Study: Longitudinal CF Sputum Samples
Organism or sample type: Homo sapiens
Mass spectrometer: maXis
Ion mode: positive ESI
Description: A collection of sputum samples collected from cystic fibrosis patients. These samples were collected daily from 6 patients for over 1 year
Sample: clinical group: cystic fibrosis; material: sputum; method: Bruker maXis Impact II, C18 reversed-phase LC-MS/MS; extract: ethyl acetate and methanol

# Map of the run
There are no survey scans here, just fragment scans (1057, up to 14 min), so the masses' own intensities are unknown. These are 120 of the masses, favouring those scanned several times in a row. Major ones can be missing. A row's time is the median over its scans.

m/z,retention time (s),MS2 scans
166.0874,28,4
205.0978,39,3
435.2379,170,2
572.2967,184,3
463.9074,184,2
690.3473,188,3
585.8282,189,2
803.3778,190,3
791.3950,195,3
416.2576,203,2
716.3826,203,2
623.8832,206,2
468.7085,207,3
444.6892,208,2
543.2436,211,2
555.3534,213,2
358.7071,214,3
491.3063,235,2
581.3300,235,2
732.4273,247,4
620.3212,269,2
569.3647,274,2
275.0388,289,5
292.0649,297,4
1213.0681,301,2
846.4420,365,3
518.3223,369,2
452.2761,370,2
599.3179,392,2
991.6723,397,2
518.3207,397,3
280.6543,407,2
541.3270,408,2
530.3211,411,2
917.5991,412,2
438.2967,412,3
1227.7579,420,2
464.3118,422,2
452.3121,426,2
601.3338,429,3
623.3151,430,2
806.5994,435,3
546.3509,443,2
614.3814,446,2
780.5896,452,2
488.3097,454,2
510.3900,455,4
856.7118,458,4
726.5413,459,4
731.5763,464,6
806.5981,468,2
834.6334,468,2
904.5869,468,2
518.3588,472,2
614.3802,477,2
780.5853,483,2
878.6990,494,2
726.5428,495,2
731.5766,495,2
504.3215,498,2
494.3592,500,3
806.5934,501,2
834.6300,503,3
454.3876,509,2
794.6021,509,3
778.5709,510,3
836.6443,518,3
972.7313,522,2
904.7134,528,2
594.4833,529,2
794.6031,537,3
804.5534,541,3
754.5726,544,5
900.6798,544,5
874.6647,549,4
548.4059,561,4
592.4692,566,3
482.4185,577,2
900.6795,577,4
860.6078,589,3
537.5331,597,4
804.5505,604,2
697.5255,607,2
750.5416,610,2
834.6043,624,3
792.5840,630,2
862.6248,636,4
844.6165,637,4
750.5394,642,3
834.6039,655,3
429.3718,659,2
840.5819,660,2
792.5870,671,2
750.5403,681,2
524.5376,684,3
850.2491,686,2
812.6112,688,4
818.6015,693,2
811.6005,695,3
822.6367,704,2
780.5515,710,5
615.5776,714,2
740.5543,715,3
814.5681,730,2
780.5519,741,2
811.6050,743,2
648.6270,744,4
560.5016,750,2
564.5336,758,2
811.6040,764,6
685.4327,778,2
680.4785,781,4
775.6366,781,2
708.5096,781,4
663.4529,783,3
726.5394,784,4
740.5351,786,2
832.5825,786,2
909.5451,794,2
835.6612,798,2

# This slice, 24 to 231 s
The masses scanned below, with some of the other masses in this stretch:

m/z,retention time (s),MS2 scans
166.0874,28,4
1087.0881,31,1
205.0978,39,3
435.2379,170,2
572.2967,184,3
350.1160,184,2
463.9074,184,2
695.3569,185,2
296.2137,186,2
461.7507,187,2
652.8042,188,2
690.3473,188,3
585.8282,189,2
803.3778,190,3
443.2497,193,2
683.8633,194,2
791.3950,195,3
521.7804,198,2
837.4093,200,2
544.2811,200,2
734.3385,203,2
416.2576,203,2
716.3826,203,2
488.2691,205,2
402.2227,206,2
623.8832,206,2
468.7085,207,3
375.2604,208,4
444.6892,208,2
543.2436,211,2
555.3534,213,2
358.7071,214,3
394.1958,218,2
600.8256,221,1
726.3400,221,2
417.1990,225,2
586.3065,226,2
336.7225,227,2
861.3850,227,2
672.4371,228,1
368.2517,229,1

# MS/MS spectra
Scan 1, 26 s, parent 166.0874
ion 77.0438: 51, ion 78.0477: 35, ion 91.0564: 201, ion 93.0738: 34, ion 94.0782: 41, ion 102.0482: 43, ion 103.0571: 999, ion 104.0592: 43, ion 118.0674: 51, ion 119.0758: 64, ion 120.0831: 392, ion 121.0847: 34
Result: Best ion formula, uncertain: C9H12NO2+. Much of the strong signal is not assigned to this ion.

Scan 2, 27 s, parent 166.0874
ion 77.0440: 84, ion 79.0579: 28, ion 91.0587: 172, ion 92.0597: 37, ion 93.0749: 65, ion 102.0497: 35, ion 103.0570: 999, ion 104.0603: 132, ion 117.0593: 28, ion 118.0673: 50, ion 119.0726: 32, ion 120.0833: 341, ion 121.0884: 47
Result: Best ion formula, uncertain: C9H12NO2+. Much of the strong signal is not assigned to this ion.

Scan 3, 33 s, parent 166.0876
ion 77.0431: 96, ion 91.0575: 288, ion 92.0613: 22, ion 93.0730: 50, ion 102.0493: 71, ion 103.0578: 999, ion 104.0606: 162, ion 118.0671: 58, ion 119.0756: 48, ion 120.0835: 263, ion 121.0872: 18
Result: Best ion formula, uncertain: C9H12NO2+. Much of the strong signal is not assigned to this ion.

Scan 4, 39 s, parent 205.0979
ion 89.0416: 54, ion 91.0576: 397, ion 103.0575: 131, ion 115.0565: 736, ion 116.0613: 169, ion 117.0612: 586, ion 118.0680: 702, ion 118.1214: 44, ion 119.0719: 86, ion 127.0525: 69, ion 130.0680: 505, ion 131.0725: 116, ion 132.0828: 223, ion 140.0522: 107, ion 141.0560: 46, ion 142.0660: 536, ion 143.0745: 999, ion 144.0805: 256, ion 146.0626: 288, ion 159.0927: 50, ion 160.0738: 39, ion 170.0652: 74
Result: Best ion formula, uncertain: C11H13N2O2+. A better scan would help confirm this. Much of the strong signal is not assigned to this ion.

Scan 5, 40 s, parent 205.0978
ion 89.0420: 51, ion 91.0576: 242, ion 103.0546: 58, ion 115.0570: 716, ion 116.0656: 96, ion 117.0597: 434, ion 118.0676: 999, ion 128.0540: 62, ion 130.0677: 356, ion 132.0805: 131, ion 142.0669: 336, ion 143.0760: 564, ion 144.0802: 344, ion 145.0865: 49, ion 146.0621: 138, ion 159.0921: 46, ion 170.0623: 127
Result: Ion formula C11H13N2O2+; adduct and structure open. A better scan would help confirm this. Much of the strong signal is not assigned to this ion.

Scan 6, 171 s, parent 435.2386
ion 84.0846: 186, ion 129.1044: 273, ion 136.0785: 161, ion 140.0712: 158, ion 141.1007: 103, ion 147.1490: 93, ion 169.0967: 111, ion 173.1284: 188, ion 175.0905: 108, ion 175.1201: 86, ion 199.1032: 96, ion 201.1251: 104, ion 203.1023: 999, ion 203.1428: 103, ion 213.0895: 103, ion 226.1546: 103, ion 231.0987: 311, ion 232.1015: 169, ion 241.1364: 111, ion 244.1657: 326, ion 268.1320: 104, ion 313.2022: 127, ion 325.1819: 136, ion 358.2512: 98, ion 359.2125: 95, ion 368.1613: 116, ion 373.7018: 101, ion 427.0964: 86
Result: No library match. Formula: undetermined. Small ions: 147.1490 C7H19N2O+, 140.0712 C7H10NO2+.

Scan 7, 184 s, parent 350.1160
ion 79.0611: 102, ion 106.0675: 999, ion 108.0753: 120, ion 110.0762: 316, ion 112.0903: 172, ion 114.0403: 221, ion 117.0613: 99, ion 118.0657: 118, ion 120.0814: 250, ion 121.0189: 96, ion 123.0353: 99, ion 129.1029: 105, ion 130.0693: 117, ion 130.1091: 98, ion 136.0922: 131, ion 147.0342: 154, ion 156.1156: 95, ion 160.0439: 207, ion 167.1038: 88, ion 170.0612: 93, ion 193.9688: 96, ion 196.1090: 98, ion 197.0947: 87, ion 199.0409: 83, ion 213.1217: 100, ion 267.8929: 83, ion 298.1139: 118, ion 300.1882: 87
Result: Tentatively Ampicillin, CC1(C)SC2C(NC(=O)C(N)c3ccccc3)C(=O)N2C1C(=O)O or a related isomer (C16H19N3O4S, [M+H]+).
Peak formulas, by exact mass: 213.1217 C10H17N2O3+ (loss of C6H3NOS); 199.0409 C9H11O3S+ (loss of C7H9N3O); 130.0693 C6H12NS+; 129.1029 C6H13N2O+; 120.0814 C8H10N+; 118.0657 C8H8N+; 106.0675 C4H12NS+

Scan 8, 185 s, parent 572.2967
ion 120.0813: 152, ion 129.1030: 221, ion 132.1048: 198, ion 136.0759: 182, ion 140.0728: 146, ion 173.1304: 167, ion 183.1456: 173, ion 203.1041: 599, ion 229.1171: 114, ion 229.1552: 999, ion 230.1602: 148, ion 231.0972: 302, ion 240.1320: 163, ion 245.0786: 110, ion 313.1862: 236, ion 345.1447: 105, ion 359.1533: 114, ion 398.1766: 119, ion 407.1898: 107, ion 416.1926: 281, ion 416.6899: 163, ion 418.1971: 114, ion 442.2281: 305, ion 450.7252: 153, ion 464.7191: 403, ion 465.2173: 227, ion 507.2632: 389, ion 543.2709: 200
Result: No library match. Formula: undetermined. Small ions: 129.1030 C6H13N2O+, 120.0813 C8H10N+. Often a marker: 120.0813 (phenylalanine immonium); isomers are possible.

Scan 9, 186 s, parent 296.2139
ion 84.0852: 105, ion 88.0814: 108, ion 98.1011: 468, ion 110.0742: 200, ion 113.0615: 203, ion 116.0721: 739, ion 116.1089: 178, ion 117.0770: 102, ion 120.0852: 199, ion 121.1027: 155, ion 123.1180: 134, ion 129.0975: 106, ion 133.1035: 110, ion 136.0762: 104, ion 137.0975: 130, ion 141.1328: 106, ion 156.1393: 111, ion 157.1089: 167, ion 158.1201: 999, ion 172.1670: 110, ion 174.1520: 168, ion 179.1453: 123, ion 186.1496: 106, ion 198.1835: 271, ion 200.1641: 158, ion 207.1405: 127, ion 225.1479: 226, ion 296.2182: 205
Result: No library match. Formula: undetermined.

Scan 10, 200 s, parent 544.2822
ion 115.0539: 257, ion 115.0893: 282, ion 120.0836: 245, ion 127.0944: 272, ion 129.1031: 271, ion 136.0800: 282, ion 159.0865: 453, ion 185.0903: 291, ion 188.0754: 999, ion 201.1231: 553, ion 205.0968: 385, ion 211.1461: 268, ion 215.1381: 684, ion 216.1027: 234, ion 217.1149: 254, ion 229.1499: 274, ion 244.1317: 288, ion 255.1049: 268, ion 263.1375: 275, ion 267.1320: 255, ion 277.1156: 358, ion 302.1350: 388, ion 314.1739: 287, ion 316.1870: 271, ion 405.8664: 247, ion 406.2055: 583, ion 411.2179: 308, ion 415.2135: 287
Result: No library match. Formula: undetermined. Small ions: 129.1031 C6H13N2O+, 115.0539 C9H7+.

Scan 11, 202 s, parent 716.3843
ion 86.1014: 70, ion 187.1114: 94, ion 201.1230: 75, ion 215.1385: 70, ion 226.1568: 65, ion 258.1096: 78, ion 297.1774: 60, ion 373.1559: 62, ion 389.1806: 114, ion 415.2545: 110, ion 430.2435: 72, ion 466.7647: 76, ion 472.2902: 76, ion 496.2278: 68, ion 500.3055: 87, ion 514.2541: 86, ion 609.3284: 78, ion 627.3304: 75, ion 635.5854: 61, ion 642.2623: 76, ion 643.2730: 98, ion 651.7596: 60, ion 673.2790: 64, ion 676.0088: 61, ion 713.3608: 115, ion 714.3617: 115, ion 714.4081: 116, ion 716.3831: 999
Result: Best ion formula, uncertain: C31H54N7O12+. A better scan would help confirm this.
Peak formulas, by exact mass: 716.3831 precursor; 627.3304 C28H47N6O10+ (loss of C3H7NO2); 609.3284 C26H49N4O12+ (loss of C5H5N3); 226.1568 C16H20N+; 215.1385 C10H19N2O3+; 201.1230 C9H17N2O3+; 187.1114 C13H15O+

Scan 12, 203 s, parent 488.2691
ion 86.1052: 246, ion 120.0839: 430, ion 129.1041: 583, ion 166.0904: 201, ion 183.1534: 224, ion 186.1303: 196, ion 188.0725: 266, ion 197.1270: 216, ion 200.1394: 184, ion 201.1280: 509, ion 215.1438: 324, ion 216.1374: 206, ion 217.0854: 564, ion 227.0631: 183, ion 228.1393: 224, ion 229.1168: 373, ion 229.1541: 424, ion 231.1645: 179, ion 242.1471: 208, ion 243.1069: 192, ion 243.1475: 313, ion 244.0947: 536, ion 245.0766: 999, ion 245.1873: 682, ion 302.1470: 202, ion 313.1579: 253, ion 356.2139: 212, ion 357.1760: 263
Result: Ion C21H38N5O8+, likely [M+H]+ of C21H37N5O8; structure open. A better scan would help confirm this.
Peak formulas, by exact mass: 357.1760 C15H25N4O6+ (loss of C6H13NO2); 313.1579 C11H25N2O8+ (loss of C10H13N3); 302.1470 C11H20N5O5+ (loss of C10H18O3); 245.0766 C9H13N2O6+; 243.1475 C15H19N2O+; 229.1541 C11H21N2O3+; 229.1168 C10H17N2O4+; 228.1393 C15H18NO+; 217.0854 C13H13O3+; 216.1374 C14H18NO+; 215.1438 C15H19O+; 201.1280 C14H17O+; 200.1394 C9H18N3O2+; 197.1270 C10H17N2O2+

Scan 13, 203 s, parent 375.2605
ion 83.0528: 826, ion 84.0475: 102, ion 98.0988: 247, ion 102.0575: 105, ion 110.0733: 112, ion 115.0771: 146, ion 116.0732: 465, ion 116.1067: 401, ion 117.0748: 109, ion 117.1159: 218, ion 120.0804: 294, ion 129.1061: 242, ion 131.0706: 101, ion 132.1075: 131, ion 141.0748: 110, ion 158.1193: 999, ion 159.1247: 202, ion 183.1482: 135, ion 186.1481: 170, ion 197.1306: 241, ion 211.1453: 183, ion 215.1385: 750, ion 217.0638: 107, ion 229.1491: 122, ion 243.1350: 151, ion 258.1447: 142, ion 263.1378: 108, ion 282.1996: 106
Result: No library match. Formula: undetermined. Small ions: 120.0804 C8H10N+. Often a marker: 120.0804 (phenylalanine immonium); isomers are possible.

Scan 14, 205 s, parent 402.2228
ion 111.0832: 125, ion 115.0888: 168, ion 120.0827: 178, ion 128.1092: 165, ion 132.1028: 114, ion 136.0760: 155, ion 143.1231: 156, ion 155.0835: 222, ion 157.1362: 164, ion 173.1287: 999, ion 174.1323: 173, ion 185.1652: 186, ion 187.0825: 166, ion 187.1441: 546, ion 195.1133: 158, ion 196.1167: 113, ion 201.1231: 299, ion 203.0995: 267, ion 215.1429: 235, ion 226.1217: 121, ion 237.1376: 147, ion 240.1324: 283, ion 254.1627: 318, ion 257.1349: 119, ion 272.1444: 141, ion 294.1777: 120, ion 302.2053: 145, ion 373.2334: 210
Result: Best ion formula, uncertain: C18H32N3O7+. A better scan would help confirm this.
Peak formulas, by exact mass: 302.2053 C14H28N3O4+ (loss of C4H4O3); 272.1444 C8H22N3O7+ (loss of C10H10); 257.1349 C8H21N2O7+ (loss of C10H11N); 254.1627 C16H20N3+; 240.1324 C11H18N3O3+ (loss of C7H14O4); 237.1376 C16H17N2+; 226.1217 C15H16NO+; 215.1429 C15H19O+; 201.1231 C9H17N2O3+; 196.1167 C7H18NO5+; 195.1133 C10H15N2O2+; 187.1441 C9H19N2O2+; 185.1652 C10H21N2O+; 173.1287 C8H17N2O2+; 136.0760 C8H10NO+; 132.1028 C6H14NO2+

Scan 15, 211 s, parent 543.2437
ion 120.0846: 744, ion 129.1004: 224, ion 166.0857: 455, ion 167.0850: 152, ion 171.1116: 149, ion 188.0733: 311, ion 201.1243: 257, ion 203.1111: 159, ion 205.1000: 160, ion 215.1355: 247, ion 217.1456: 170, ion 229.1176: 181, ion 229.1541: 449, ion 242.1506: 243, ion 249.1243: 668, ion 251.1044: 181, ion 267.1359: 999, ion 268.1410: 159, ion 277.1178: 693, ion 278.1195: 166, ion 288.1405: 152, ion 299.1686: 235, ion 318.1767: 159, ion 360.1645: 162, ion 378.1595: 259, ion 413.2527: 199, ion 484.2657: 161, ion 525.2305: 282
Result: Best ion formula, uncertain: C27H35N4O8+.
Peak formulas, by exact mass: 525.2305 C27H33N4O7+ (loss of H2O); 413.2527 C23H33N4O3+ (loss of C4H2O5); 378.1595 C25H20N3O+; 360.1645 C16H26NO8+ (loss of C11H9N3); 288.1405 C8H22N3O8+; 277.1178 C14H17N2O4+; 249.1243 C13H17N2O3+; 229.1541 C11H21N2O3+; 229.1176 C10H17N2O4+; 205.1000 C16H13+; 201.1243 C9H17N2O3+; 171.1116 C8H15N2O2+; 167.0850 C13H11+; 166.0857 C9H12NO2+

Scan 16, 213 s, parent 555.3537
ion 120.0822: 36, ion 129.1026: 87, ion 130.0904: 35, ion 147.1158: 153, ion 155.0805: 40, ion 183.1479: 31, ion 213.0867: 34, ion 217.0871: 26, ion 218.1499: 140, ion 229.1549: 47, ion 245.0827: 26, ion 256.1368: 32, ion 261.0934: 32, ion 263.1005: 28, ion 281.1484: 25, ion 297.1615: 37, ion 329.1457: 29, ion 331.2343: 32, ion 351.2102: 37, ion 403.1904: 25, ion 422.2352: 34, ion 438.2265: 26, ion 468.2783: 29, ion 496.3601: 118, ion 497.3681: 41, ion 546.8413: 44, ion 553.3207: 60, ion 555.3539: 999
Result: Best ion formula, uncertain: C26H47N6O7+. The call may need more than this one scan.
Peak formulas, by exact mass: 555.3539 precursor; 468.2783 C22H38N5O6+ (loss of C4H9NO); 422.2352 C20H32N5O5+ (loss of C6H15NO2); 403.1904 C15H27N6O7+ (loss of C11H20); 329.1457 C13H21N4O6+; 261.0934 C7H13N6O5+; 229.1549 C11H21N2O3+; 218.1499 C9H20N3O3+; 183.1479 C10H19N2O+; 155.0805 C7H11N2O2+; 147.1158 C11H15+; 129.1026 C6H13N2O+

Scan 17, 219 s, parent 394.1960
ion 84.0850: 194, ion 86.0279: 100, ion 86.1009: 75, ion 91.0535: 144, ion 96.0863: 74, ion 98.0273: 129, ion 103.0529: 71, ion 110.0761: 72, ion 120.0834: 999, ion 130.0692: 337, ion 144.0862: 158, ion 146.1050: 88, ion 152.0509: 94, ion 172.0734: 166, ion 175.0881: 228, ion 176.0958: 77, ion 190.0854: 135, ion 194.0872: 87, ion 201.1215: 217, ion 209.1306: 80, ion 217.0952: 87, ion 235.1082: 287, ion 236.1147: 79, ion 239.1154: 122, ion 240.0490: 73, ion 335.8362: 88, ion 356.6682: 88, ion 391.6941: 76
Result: Ion C19H28N3O6+, likely [M+H]+ of C19H27N3O6; structure open. Much of the strong signal is not assigned to this ion.

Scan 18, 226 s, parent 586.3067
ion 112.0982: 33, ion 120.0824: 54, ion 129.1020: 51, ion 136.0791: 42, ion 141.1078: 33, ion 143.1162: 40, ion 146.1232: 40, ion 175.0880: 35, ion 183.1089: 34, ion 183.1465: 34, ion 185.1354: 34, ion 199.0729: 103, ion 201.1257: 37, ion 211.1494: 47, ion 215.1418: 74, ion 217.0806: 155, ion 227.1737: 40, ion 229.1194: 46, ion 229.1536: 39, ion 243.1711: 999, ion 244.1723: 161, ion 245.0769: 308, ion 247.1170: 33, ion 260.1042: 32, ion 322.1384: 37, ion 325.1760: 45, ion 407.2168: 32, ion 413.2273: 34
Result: Best ion formula, uncertain: C26H44N5O10+.
Peak formulas, by exact mass: 325.1760 C16H25N2O5+; 245.0769 C9H13N2O6+; 243.1711 C12H23N2O3+; 229.1194 C10H17N2O4+; 217.0806 C8H13N2O5+; 215.1418 C15H19O+; 211.1494 C16H19+; 129.1020 C6H13N2O+

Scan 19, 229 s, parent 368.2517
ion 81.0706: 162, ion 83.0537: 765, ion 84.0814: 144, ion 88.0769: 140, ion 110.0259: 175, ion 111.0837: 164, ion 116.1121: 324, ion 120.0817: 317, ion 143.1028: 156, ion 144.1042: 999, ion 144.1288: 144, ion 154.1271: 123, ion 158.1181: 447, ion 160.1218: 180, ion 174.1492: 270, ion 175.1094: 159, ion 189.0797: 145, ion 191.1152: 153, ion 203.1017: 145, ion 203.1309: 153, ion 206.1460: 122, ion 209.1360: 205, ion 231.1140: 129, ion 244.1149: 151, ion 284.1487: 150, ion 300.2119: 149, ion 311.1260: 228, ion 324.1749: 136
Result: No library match. Formula: undetermined. Small ions: 158.1181 C8H16NO2+, 88.0769 C4H10NO+, 84.0814 C5H10N+, 81.0706 C6H9+.

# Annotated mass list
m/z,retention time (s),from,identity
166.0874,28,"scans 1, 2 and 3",tentatively C9H12NO2+ (the spectrum may be mixed)
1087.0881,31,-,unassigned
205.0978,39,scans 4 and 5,tentatively C11H13N2O2+ (the spectrum may be mixed)
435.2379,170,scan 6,unassigned
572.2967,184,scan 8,unassigned
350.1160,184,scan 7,"tentatively Ampicillin or an isomer, C16H19N3O4S [M+H]+"
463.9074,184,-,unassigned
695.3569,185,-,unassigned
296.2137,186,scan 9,unassigned
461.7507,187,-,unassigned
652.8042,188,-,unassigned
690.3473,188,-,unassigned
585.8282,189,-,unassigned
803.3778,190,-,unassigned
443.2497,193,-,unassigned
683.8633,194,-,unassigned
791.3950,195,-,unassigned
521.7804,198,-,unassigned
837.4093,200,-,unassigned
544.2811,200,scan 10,unassigned
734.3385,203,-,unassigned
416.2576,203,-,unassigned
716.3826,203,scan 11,tentatively C31H54N7O12+
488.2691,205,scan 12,probably C21H37N5O8 [M+H]+
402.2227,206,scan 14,tentatively C18H32N3O7+
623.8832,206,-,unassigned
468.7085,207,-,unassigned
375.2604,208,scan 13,unassigned
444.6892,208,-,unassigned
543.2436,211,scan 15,tentatively C27H35N4O8+
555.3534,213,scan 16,tentatively C26H47N6O7+
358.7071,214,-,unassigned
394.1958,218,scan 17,probably C19H27N3O6 [M+H]+ (the spectrum may be mixed)
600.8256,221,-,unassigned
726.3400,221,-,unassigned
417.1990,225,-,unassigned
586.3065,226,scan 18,tentatively C26H44N5O10+
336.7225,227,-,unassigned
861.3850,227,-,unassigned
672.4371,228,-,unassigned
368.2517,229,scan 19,unassigned